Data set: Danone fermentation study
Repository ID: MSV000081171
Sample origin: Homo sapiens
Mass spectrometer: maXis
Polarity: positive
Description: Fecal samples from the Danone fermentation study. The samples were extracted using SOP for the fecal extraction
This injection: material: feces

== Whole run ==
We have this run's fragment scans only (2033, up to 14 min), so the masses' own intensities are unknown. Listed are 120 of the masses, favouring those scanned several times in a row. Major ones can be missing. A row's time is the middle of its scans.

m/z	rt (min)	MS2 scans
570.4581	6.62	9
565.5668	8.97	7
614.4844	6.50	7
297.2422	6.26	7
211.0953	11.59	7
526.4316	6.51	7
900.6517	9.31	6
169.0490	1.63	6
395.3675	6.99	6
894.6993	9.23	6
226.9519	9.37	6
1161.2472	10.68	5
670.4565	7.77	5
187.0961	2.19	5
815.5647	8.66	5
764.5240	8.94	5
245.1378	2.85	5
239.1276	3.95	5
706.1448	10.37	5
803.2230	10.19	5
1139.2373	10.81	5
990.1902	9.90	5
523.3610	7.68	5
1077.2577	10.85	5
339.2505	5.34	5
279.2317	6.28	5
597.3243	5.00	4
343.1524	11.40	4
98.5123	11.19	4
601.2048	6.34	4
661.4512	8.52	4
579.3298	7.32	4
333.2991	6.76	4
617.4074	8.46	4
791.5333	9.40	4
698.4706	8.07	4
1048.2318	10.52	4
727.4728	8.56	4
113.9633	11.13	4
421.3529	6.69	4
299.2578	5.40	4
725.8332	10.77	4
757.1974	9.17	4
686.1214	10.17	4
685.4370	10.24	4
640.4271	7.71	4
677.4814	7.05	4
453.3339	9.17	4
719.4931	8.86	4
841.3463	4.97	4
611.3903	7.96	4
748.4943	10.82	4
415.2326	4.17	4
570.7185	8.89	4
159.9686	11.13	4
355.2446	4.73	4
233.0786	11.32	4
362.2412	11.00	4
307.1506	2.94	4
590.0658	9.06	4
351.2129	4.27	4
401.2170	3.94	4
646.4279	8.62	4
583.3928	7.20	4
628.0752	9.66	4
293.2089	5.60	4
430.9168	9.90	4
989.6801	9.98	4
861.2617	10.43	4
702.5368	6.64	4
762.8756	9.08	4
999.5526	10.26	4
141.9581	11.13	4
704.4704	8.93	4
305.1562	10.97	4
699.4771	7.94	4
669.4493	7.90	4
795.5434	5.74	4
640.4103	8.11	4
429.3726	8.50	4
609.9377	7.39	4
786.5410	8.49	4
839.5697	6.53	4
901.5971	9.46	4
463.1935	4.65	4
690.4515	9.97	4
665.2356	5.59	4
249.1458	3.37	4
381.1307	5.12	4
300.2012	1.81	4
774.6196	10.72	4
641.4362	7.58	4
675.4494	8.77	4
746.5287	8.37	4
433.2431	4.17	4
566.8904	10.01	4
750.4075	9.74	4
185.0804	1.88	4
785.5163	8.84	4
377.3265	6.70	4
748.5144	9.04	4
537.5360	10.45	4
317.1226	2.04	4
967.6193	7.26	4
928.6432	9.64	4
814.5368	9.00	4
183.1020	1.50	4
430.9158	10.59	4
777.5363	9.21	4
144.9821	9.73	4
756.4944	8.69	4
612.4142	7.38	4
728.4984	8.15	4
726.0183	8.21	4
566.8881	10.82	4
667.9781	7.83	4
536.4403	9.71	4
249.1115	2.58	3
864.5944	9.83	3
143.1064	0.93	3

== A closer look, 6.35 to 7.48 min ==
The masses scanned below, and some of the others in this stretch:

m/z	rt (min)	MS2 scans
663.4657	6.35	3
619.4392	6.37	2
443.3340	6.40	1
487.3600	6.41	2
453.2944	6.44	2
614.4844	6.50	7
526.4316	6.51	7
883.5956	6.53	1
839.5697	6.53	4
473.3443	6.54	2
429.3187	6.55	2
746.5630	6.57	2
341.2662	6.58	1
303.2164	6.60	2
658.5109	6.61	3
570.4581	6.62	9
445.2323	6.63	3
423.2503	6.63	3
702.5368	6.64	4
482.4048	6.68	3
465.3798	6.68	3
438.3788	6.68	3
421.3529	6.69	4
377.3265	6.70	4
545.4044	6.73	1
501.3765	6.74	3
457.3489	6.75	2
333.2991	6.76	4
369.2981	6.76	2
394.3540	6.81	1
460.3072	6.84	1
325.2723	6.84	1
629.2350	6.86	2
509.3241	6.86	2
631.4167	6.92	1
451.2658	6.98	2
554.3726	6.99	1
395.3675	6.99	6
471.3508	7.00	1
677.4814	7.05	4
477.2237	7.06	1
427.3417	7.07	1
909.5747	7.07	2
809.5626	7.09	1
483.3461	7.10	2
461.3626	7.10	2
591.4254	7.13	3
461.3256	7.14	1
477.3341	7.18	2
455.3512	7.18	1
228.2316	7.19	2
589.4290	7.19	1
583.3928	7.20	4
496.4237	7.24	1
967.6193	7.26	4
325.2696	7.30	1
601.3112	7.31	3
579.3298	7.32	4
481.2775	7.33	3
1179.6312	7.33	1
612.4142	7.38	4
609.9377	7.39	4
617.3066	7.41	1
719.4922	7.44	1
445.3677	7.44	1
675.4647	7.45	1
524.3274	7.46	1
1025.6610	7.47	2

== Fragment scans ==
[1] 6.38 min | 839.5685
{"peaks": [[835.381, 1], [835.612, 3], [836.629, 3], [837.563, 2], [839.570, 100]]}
Ion formula probably C41H84NaO15+. Another ion of the same compound would help confirm this.

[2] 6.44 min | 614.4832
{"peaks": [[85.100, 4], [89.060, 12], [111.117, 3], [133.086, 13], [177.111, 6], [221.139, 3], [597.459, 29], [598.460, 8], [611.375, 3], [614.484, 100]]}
Ion formula probably C31H68NO10+. A better scan would help confirm this. Confidence 0.72.
Peaks: 614.484 C31H68NO10+ precursor | 597.459 C31H65O10+ (NH3 lost) | 221.139 C10H21O5+ | 133.086 C6H13O3+ | 111.117 C8H15+ | 89.060 C4H9O2+ | 85.100 C6H13+

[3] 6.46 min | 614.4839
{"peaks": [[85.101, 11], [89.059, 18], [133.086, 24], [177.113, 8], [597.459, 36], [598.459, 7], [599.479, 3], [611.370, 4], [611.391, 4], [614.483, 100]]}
Likely formula C31H64O10 ([M+NH4]+, ion C31H68NO10+). Confidence 0.75. Class: Organooxygen compounds.
Peaks: 614.483 C31H68NO10+ precursor | 597.459 C31H65O10+ (NH3 lost) | 133.086 C6H13O3+ | 89.059 C4H9O2+ | 85.101 C6H13+
Ranked candidates for C31H64O10 [M+NH4]+: CCCCCCCCCCCCCOCCOCCOCCOCCOCCOCCOCCOCCOCCO: 0.15 | not listed: 0.85

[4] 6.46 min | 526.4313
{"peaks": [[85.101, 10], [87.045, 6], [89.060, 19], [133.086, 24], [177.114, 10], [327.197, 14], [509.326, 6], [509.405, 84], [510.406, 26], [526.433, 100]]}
Likely formula C27H56O8 ([M+NH4]+, ion C27H60NO8+). Confidence 0.88. Class: Organooxygen compounds.
Peaks: 526.433 C27H60NO8+ precursor | 509.405 C27H57O8+ (NH3 lost) | 87.045 C4H7O2+ | 85.101 C6H13+
Ranked candidates for C27H56O8 [M+NH4]+: CCCCCCCCCCCCCOCCOCCOCCOCCOCCOCCOCCO: 0.23 | CC(C)CCCCCCCCCCOCCOCCOCCOCCOCCOCCOCCO: 0.16 | not listed: 0.61

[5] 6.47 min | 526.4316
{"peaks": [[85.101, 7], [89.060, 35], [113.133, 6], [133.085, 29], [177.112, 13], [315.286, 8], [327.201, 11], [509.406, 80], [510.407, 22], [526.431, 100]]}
Likely formula C27H56O8 ([M+NH4]+, ion C27H60NO8+). Confidence 0.89. Class: Organooxygen compounds.
Peaks: 526.431 C27H60NO8+ precursor | 509.406 C27H57O8+ (NH3 lost) | 327.201 C14H31O8+ | 113.133 C8H17+ | 85.101 C6H13+
Ranked candidates for C27H56O8 [M+NH4]+: CCCCCCCCCCCCCOCCOCCOCCOCCOCCOCCOCCO: 0.23 | CC(C)CCCCCCCCCCOCCOCCOCCOCCOCCOCCOCCO: 0.16 | not listed: 0.61

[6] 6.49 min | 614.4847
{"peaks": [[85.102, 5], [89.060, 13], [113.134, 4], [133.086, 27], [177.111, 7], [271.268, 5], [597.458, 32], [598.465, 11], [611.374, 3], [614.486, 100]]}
Tentatively CCCCCCCCCCCCCOCCOCCOCCOCCOCCOCCOCCOCCOCCO or a related isomer (C31H64O10, [M+NH4]+). Confidence 0.51. Class: Organooxygen compounds.
Peaks: 614.486 C31H68NO10+ precursor | 597.458 C31H65O10+ (NH3 lost) | 177.111 C8H17O4+ | 133.086 C6H13O3+ | 89.060 C4H9O2+
Ranked candidates for C31H64O10 [M+NH4]+: CCCCCCCCCCCCCOCCOCCOCCOCCOCCOCCOCCOCCOCCO: 0.37 | CC(C)CCCCCCCCCCOCCOCCOCCOCCOCCOCCOCCOCCOCCO: 0.06 | CCCCCCCCCCC(C)COCCOCCOCCOCCOCCOCCOCCOCCOCCO: 0.04 | not listed: 0.53

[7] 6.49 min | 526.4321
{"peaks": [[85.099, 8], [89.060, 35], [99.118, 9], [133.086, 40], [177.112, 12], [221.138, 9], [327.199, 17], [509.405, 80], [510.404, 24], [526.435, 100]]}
Neutral losses: NH3 to 509.405. Low-mass fragments fit 133.086 C6H13O3+, 89.060 C4H9O2+.

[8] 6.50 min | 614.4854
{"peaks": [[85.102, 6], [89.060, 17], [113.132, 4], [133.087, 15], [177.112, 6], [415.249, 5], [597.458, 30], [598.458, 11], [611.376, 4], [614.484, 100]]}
Ion formula probably C31H68NO10+. A better scan would help confirm this. Confidence 0.72.
Peaks: 614.484 C31H68NO10+ precursor | 597.458 C31H65O10+ (NH3 lost) | 177.112 C8H17O4+ | 113.132 C8H17+ | 89.060 C4H9O2+ | 85.102 C6H13+

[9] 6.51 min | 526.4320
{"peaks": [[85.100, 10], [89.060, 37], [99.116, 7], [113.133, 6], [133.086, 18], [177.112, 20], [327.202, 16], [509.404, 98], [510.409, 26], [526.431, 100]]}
Likely formula C27H56O8 ([M+NH4]+, ion C27H60NO8+). Confidence 0.89. Class: Organooxygen compounds.
Peaks: 526.431 C27H60NO8+ precursor | 509.404 C27H57O8+ (NH3 lost) | 327.202 C14H31O8+ | 113.133 C8H17+
Ranked candidates for C27H56O8 [M+NH4]+: CCCCCCCCCCCCCOCCOCCOCCOCCOCCOCCOCCO: 0.23 | CC(C)CCCCCCCCCCOCCOCCOCCOCCOCCOCCOCCO: 0.16 | not listed: 0.61

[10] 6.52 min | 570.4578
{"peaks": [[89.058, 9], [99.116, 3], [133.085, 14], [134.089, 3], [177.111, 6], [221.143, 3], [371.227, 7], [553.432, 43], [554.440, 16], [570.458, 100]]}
Neutral losses: NH3 to 553.432. Low-mass fragments fit 99.116 C7H15+.

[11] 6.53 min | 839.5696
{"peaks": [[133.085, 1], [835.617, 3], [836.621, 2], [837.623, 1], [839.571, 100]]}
Ion formula probably C41H84NaO15+. Another ion of the same compound would help confirm this.

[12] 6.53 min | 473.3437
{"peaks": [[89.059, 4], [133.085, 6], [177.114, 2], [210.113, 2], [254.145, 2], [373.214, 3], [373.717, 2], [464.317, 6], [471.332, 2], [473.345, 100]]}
Ion formula probably C24H50NaO7+. A better scan would help confirm this.

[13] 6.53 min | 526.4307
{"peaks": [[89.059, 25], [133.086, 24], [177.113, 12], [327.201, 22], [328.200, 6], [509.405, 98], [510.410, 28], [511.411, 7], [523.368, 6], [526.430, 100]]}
Ion formula probably C27H60NO8+. Another ion of the same compound would help confirm this. Confidence 0.86.
Peaks: 526.430 C27H60NO8+ precursor | 509.405 C27H57O8+ (NH3 lost) | 327.201 C14H31O8+

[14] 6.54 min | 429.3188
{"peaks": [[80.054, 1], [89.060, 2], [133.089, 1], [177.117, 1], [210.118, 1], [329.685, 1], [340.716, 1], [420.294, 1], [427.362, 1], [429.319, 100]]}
Ion formula probably C22H46NaO6+. A better scan would help confirm this.

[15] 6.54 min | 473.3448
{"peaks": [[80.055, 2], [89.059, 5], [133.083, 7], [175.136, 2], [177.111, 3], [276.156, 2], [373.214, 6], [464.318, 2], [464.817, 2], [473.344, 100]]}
Ion formula probably C24H50NaO7+. A better scan would help confirm this.

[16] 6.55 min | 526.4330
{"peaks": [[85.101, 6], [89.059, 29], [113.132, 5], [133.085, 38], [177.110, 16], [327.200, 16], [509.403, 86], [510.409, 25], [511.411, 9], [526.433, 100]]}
Ion formula probably C27H60NO8+. Another ion of the same compound would help confirm this. Confidence 0.66.
Peaks: 526.433 C27H60NO8+ precursor | 509.403 C27H57O8+ (NH3 lost) | 327.200 C14H31O8+ | 113.132 C8H17+ | 85.101 C6H13+

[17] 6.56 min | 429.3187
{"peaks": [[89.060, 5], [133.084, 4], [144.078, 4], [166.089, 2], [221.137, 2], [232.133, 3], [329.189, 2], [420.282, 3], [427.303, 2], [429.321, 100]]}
Ion formula probably C22H46NaO6+. A better scan would help confirm this.

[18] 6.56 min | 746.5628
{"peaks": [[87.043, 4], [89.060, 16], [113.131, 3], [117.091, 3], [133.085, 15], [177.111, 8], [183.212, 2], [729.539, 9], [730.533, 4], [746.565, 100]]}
Composition C37H80NO13+; not identified further. A better scan would help confirm this.

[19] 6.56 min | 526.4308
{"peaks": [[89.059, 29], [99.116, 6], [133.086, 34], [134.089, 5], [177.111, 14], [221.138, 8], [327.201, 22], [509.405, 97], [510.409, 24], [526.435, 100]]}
Neutral losses: NH3 to 509.405. Low-mass fragments fit 99.116 C7H15+, 89.059 C4H9O2+.

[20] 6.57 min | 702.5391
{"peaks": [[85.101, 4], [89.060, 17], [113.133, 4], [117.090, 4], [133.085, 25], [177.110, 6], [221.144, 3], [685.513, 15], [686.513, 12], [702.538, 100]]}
Tentatively CCCCCCCCCCCCCOCCOCCOCCOCCOCCOCCOCCOCCOCCOCCOCCO or a related isomer (C35H72O12, [M+NH4]+). Confidence 0.51. Class: Organooxygen compounds.
Peaks: 702.538 C35H76NO12+ precursor | 133.085 C6H13O3+ | 117.090 C6H13O2+ | 113.133 C8H17+ | 89.060 C4H9O2+ | 85.101 C6H13+
Ranked candidates for C35H72O12 [M+NH4]+: CCCCCCCCCCCCCOCCOCCOCCOCCOCCOCCOCCOCCOCCOCCOCCO: 0.41 | CC(C)CCCCCCCCCCOCCOCCOCCOCCOCCOCCOCCOCCOCCOCCOCCO: 0.07 | not listed: 0.52

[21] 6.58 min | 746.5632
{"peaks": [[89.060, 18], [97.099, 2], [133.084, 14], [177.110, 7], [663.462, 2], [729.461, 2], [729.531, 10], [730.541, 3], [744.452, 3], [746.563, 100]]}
Likely formula C37H76O13 ([M+NH4]+, ion C37H80NO13+).

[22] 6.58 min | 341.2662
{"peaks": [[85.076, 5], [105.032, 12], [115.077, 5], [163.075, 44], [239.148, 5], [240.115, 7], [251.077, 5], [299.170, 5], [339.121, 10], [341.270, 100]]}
Low-mass fragments fit 85.076 C4H9N2+.

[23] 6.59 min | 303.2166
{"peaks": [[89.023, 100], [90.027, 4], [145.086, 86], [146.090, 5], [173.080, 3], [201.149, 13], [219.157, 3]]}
Likely dibutyl 2-butoxybutanedioate, CCCCOC(=O)CC(OCCCC)C(=O)OCCCC (C16H30O5, [M+H]+). Confidence 0.72.
Peaks: 201.149 C11H21O3+ | 145.086 C7H13O3+ | 89.023 C3H5O3+
Ranked candidates for C16H30O5 [M+H]+: dibutyl 2-butoxybutanedioate, CCCCOC(=O)CC(OCCCC)C(=O)OCCCC: 0.72 | bis(2-methylpropyl) 2-(2-methylpropoxy)butanedioate, CC(C)COC(=O)CC(OCC(C)C)C(=O)OCC(C)C: 0.03 | not listed: 0.25

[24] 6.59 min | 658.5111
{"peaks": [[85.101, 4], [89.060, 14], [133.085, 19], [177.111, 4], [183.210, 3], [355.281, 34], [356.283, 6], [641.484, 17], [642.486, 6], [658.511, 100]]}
Composition C33H72NO11+; not identified further. Confidence 0.99. Class: Organooxygen compounds.
Peaks: 658.511 C33H72NO11+ precursor | 641.484 C33H69O11+ (NH3 lost) | 183.210 C13H27+ | 133.085 C6H13O3+ | 89.060 C4H9O2+ | 85.101 C6H13+

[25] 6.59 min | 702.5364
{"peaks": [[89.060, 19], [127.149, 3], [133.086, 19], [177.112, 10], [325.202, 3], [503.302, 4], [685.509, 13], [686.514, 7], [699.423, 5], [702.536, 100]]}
Tentatively CCCCCCCCCCCCCOCCOCCOCCOCCOCCOCCOCCOCCOCCOCCOCCO or a related isomer (C35H72O12, [M+NH4]+). Confidence 0.51. Class: Organooxygen compounds.
Peaks: 685.509 C35H73O12+ (NH3 lost) | 325.202 C18H29O5+ | 177.112 C8H17O4+ | 133.086 C6H13O3+ | 127.149 C9H19+ | 89.060 C4H9O2+
Ranked candidates for C35H72O12 [M+NH4]+: CCCCCCCCCCCCCOCCOCCOCCOCCOCCOCCOCCOCCOCCOCCOCCO: 0.41 | CC(C)CCCCCCCCCCOCCOCCOCCOCCOCCOCCOCCOCCOCCOCCOCCO: 0.07 | not listed: 0.52

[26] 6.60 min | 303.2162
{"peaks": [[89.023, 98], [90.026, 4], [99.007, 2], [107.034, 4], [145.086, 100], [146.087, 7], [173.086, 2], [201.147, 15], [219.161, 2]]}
Likely dibutyl 2-butoxybutanedioate, CCCCOC(=O)CC(OCCCC)C(=O)OCCCC (C16H30O5, [M+H]+). Confidence 0.72.
Peaks: 145.086 C7H13O3+ | 89.023 C3H5O3+
Ranked candidates for C16H30O5 [M+H]+: dibutyl 2-butoxybutanedioate, CCCCOC(=O)CC(OCCCC)C(=O)OCCCC: 0.72 | bis(2-methylpropyl) 2-(2-methylpropoxy)butanedioate, CC(C)COC(=O)CC(OCC(C)C)C(=O)OCC(C)C: 0.03 | not listed: 0.25

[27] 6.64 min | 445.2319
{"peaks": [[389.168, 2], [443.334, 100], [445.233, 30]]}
Composition C20H39NaO7P+; not identified further. Another ion of the same compound would help confirm this. Much of the strong signal is not assigned to this ion.

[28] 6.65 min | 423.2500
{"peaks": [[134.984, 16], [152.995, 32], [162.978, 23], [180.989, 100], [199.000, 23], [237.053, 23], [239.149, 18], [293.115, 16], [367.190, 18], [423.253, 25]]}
Likely dibutyl 2-dibutoxyphosphorylbutanedioate, CCCCOC(=O)CC(C(=O)OCCCC)P(=O)(OCCCC)OCCCC (C20H39O7P, [M+H]+). Confidence 0.76.
Peaks: 423.253 C20H40O7P+ precursor | 293.115 C12H22O6P+ | 237.053 C8H14O6P+ | 199.000 C4H8O7P+ | 180.989 C4H6O6P+ | 162.978 C4H4O5P+ | 152.995 C3H6O5P+ | 134.984 C3H4O4P+
Ranked candidates for C20H39O7P [M+H]+: dibutyl 2-dibutoxyphosphorylbutanedioate, CCCCOC(=O)CC(C(=O)OCCCC)P(=O)(OCCCC)OCCCC: 0.76 | not listed: 0.24

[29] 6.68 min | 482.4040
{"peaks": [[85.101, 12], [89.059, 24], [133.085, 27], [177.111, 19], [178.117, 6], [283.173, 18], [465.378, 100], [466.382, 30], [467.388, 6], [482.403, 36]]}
Likely formula C25H52O7 ([M+NH4]+, ion C25H56NO7+). Confidence 0.88. Class: Organooxygen compounds.
Peaks: 482.403 C25H56NO7+ precursor | 465.378 C25H53O7+ (NH3 lost) | 85.101 C6H13+
Ranked candidates for C25H52O7 [M+NH4]+: CCCCCCCCCCCCCOCCOCCOCCOCCOCCOCCO: 0.33 | CC(C)CCCCCCCCCCOCCOCCOCCOCCOCCOCCO: 0.15 | not listed: 0.52

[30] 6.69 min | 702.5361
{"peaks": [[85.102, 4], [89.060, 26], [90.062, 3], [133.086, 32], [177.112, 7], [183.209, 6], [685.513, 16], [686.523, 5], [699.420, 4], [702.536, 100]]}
Ion formula probably C35H76NO12+. A better scan would help confirm this. Confidence 0.72.
Peaks: 702.536 C35H76NO12+ precursor | 177.112 C8H17O4+ | 133.086 C6H13O3+ | 89.060 C4H9O2+ | 85.102 C6H13+
Ranked candidates for C35H72O12 [M+NH4]+: CCCCCCCCCCCCCOCCOCCOCCOCCOCCOCCOCCOCCOCCOCCOCCO: 0.12 | CC(C)CCCCCCCCCCOCCOCCOCCOCCOCCOCCOCCOCCOCCOCCOCCO: 0.04 | not listed: 0.84

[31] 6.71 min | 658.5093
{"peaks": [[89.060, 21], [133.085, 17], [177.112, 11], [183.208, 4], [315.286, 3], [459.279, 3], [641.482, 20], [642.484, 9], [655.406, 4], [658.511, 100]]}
Tentatively C13-Alcohol-10-ethoxylate, CCCCCCCCCCCCCOCCOCCOCCOCCOCCOCCOCCOCCOCCOCCO or a related isomer (C33H68O11, [M+NH4]+). Confidence 0.52. Class: Organooxygen compounds.
Peaks: 658.511 C33H72NO11+ precursor | 641.482 C33H69O11+ (NH3 lost) | 459.279 C20H43O11+ | 177.112 C8H17O4+ | 133.085 C6H13O3+ | 89.060 C4H9O2+
Ranked candidates for C33H68O11 [M+NH4]+: C13-Alcohol-10-ethoxylate, CCCCCCCCCCCCCOCCOCCOCCOCCOCCOCCOCCOCCOCCOCCO: 0.40 | CC(C)CCCCCCCCCCOCCOCCOCCOCCOCCOCCOCCOCCOCCOCCO: 0.07 | not listed: 0.53

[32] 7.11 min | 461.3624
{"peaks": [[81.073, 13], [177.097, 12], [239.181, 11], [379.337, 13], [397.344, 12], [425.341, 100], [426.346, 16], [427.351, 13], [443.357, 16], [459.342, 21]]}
Composition C29H49O4+; not identified further. Confidence 0.98.
Peaks: 425.341 C29H45O2+ (2 H2O lost) | 397.344 C28H45O+ (CH2O2 + H2O lost) | 379.337 C28H43+

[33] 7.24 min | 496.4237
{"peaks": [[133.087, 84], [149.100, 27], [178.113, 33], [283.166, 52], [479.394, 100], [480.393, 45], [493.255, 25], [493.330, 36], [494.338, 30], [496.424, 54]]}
No confident match or formula.

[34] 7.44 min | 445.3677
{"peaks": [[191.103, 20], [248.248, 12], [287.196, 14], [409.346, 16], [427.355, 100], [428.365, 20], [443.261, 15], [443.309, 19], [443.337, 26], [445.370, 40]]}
Composition C29H49O3+; not identified further. Confidence 0.97.
Peaks: 445.370 C29H49O3+ precursor | 428.365 C29H48O2+• | 427.355 C29H47O2+ (H2O lost) | 409.346 C29H45O+ (2 H2O lost)
Ranked candidates for C29H48O3 [M+H]+: CCC(CCC(C)C1CCC2C1(C)CCC1C23C=CC2(CC(O)CCC12C)OO3)C(C)C: 0.20 | CC(C)C(C)C(C)CC(C)C1CCC2C1(C)CCC1C23C=CC2(CC(O)CCC12C)OO3: 0.05 | 3b,5-dihydroxy-5a-stigmast-7-en-6-one, CCC(CCC(C)C1CCC2C3=CC(=O)C4(O)CC(O)CCC4(C)C3CCC21C)C(C)C: 0.04 | not listed: 0.71

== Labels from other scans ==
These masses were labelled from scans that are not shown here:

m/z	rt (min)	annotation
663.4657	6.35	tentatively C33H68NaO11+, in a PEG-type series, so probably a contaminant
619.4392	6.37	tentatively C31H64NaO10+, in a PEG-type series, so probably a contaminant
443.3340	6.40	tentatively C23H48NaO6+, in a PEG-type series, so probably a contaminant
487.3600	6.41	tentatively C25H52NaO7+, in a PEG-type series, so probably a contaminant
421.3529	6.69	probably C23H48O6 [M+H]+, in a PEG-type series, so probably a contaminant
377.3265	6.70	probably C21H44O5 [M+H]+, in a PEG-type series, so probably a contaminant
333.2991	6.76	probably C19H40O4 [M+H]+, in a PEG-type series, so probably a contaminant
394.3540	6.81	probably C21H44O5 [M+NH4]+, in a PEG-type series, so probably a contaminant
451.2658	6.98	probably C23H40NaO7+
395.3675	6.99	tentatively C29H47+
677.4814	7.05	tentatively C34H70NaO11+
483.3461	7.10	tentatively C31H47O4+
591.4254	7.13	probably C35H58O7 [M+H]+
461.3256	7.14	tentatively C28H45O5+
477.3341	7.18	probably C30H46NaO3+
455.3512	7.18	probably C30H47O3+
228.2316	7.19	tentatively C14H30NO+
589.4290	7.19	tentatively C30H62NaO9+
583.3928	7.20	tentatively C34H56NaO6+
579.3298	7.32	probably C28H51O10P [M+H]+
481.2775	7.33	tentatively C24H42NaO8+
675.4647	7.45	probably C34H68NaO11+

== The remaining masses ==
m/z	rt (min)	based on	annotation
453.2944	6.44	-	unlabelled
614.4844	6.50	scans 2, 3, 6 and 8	tentatively CCCCCCCCCCCCCOCCOCCOCCOCCOCCOCCOCCOCCOCCO or an isomer, C31H64O10 [M+NH4]+, usually a lab contaminant
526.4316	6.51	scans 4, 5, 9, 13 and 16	probably C27H56O8 [M+NH4]+, in a PEG-type series, so probably a contaminant
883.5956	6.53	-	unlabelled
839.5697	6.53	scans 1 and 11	tentatively C41H84NaO15+
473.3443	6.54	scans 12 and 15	tentatively C24H50NaO7+
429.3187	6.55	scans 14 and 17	tentatively C22H46NaO6+
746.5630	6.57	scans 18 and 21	probably C37H76O13 [M+NH4]+, in a PEG-type series, so probably a contaminant
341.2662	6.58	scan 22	unlabelled
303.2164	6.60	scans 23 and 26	likely dibutyl 2-butoxybutanedioate, C16H30O5 [M+H]+, usually a lab contaminant
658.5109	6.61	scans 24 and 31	tentatively C13-Alcohol-10-ethoxylate or an isomer, C33H68O11 [M+NH4]+, usually a lab contaminant
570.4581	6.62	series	probably an ethoxylated polymer, in a series 44.026 Da apart in neutral mass
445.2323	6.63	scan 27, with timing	probably [M+Na]+ of the molecule that gives 423.2503 (likely dibutyl 2-dibutoxyphosphorylbutanedioate), usually a lab contaminant
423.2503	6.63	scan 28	likely dibutyl 2-dibutoxyphosphorylbutanedioate, C20H39O7P [M+H]+, usually a lab contaminant
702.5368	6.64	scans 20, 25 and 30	tentatively CCCCCCCCCCCCCOCCOCCOCCOCCOCCOCCOCCOCCOCCOCCOCCO or an isomer, C35H72O12 [M+NH4]+, usually a lab contaminant
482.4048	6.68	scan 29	probably C25H52O7 [M+NH4]+, in a PEG-type series, so probably a contaminant
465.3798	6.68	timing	probably [M+H]+ of the molecule that gives 482.4048 (C25H52O7), in a PEG-type series, so probably a contaminant
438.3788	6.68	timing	probably [M+NH4]+ of the molecule that gives 421.3529 (C23H48O6), in a PEG-type series, so probably a contaminant
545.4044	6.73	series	probably an ethoxylated polymer, in a series 44.026 Da apart in neutral mass
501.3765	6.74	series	probably an ethoxylated polymer, in a series 44.026 Da apart in neutral mass
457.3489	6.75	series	probably an ethoxylated polymer, in a series 44.026 Da apart in neutral mass
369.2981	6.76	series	probably an ethoxylated polymer, in a series 44.026 Da apart in neutral mass
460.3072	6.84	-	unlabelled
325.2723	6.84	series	probably an ethoxylated polymer, in a series 44.026 Da apart in neutral mass
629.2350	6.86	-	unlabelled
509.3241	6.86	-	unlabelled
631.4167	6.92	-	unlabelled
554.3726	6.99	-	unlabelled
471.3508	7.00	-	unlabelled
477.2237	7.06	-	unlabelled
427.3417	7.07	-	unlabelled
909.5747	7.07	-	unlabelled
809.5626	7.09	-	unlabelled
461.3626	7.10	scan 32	C29H49O4+
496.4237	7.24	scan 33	unlabelled
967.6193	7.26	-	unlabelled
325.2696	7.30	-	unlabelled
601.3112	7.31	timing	probably [M+Na]+ of the molecule that gives 579.3298 (C28H51O10P)
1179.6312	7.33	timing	probably [2M+Na]+ of the molecule that gives 579.3298 (C28H51O10P)
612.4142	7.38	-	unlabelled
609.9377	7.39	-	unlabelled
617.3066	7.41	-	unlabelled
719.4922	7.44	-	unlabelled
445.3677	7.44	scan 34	C29H49O3+
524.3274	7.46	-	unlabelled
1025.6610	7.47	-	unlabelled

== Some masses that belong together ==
- At 6.63 min, 2 masses probably come from one molecule, likely dibutyl 2-dibutoxyphosphorylbutanedioate (C20H39O7P), usually a lab contaminant: 423.2503 [M+H]+ and 445.2323 [M+Na]+.
- At 6.68 min, 2 masses probably come from one molecule, C25H52O7, in a PEG-type series, so probably a contaminant: 482.4048 [M+NH4]+ and 465.3798 [M+H]+.
- At 6.69 min, 2 masses probably come from one molecule, C23H48O6, in a PEG-type series, so probably a contaminant: 421.3529 [M+H]+ and 438.3788 [M+NH4]+.
- At 7.32 min, 3 masses probably come from one molecule, C28H51O10P: 579.3298 [M+H]+, 601.3112 [M+Na]+ and 1179.6312 [2M+Na]+.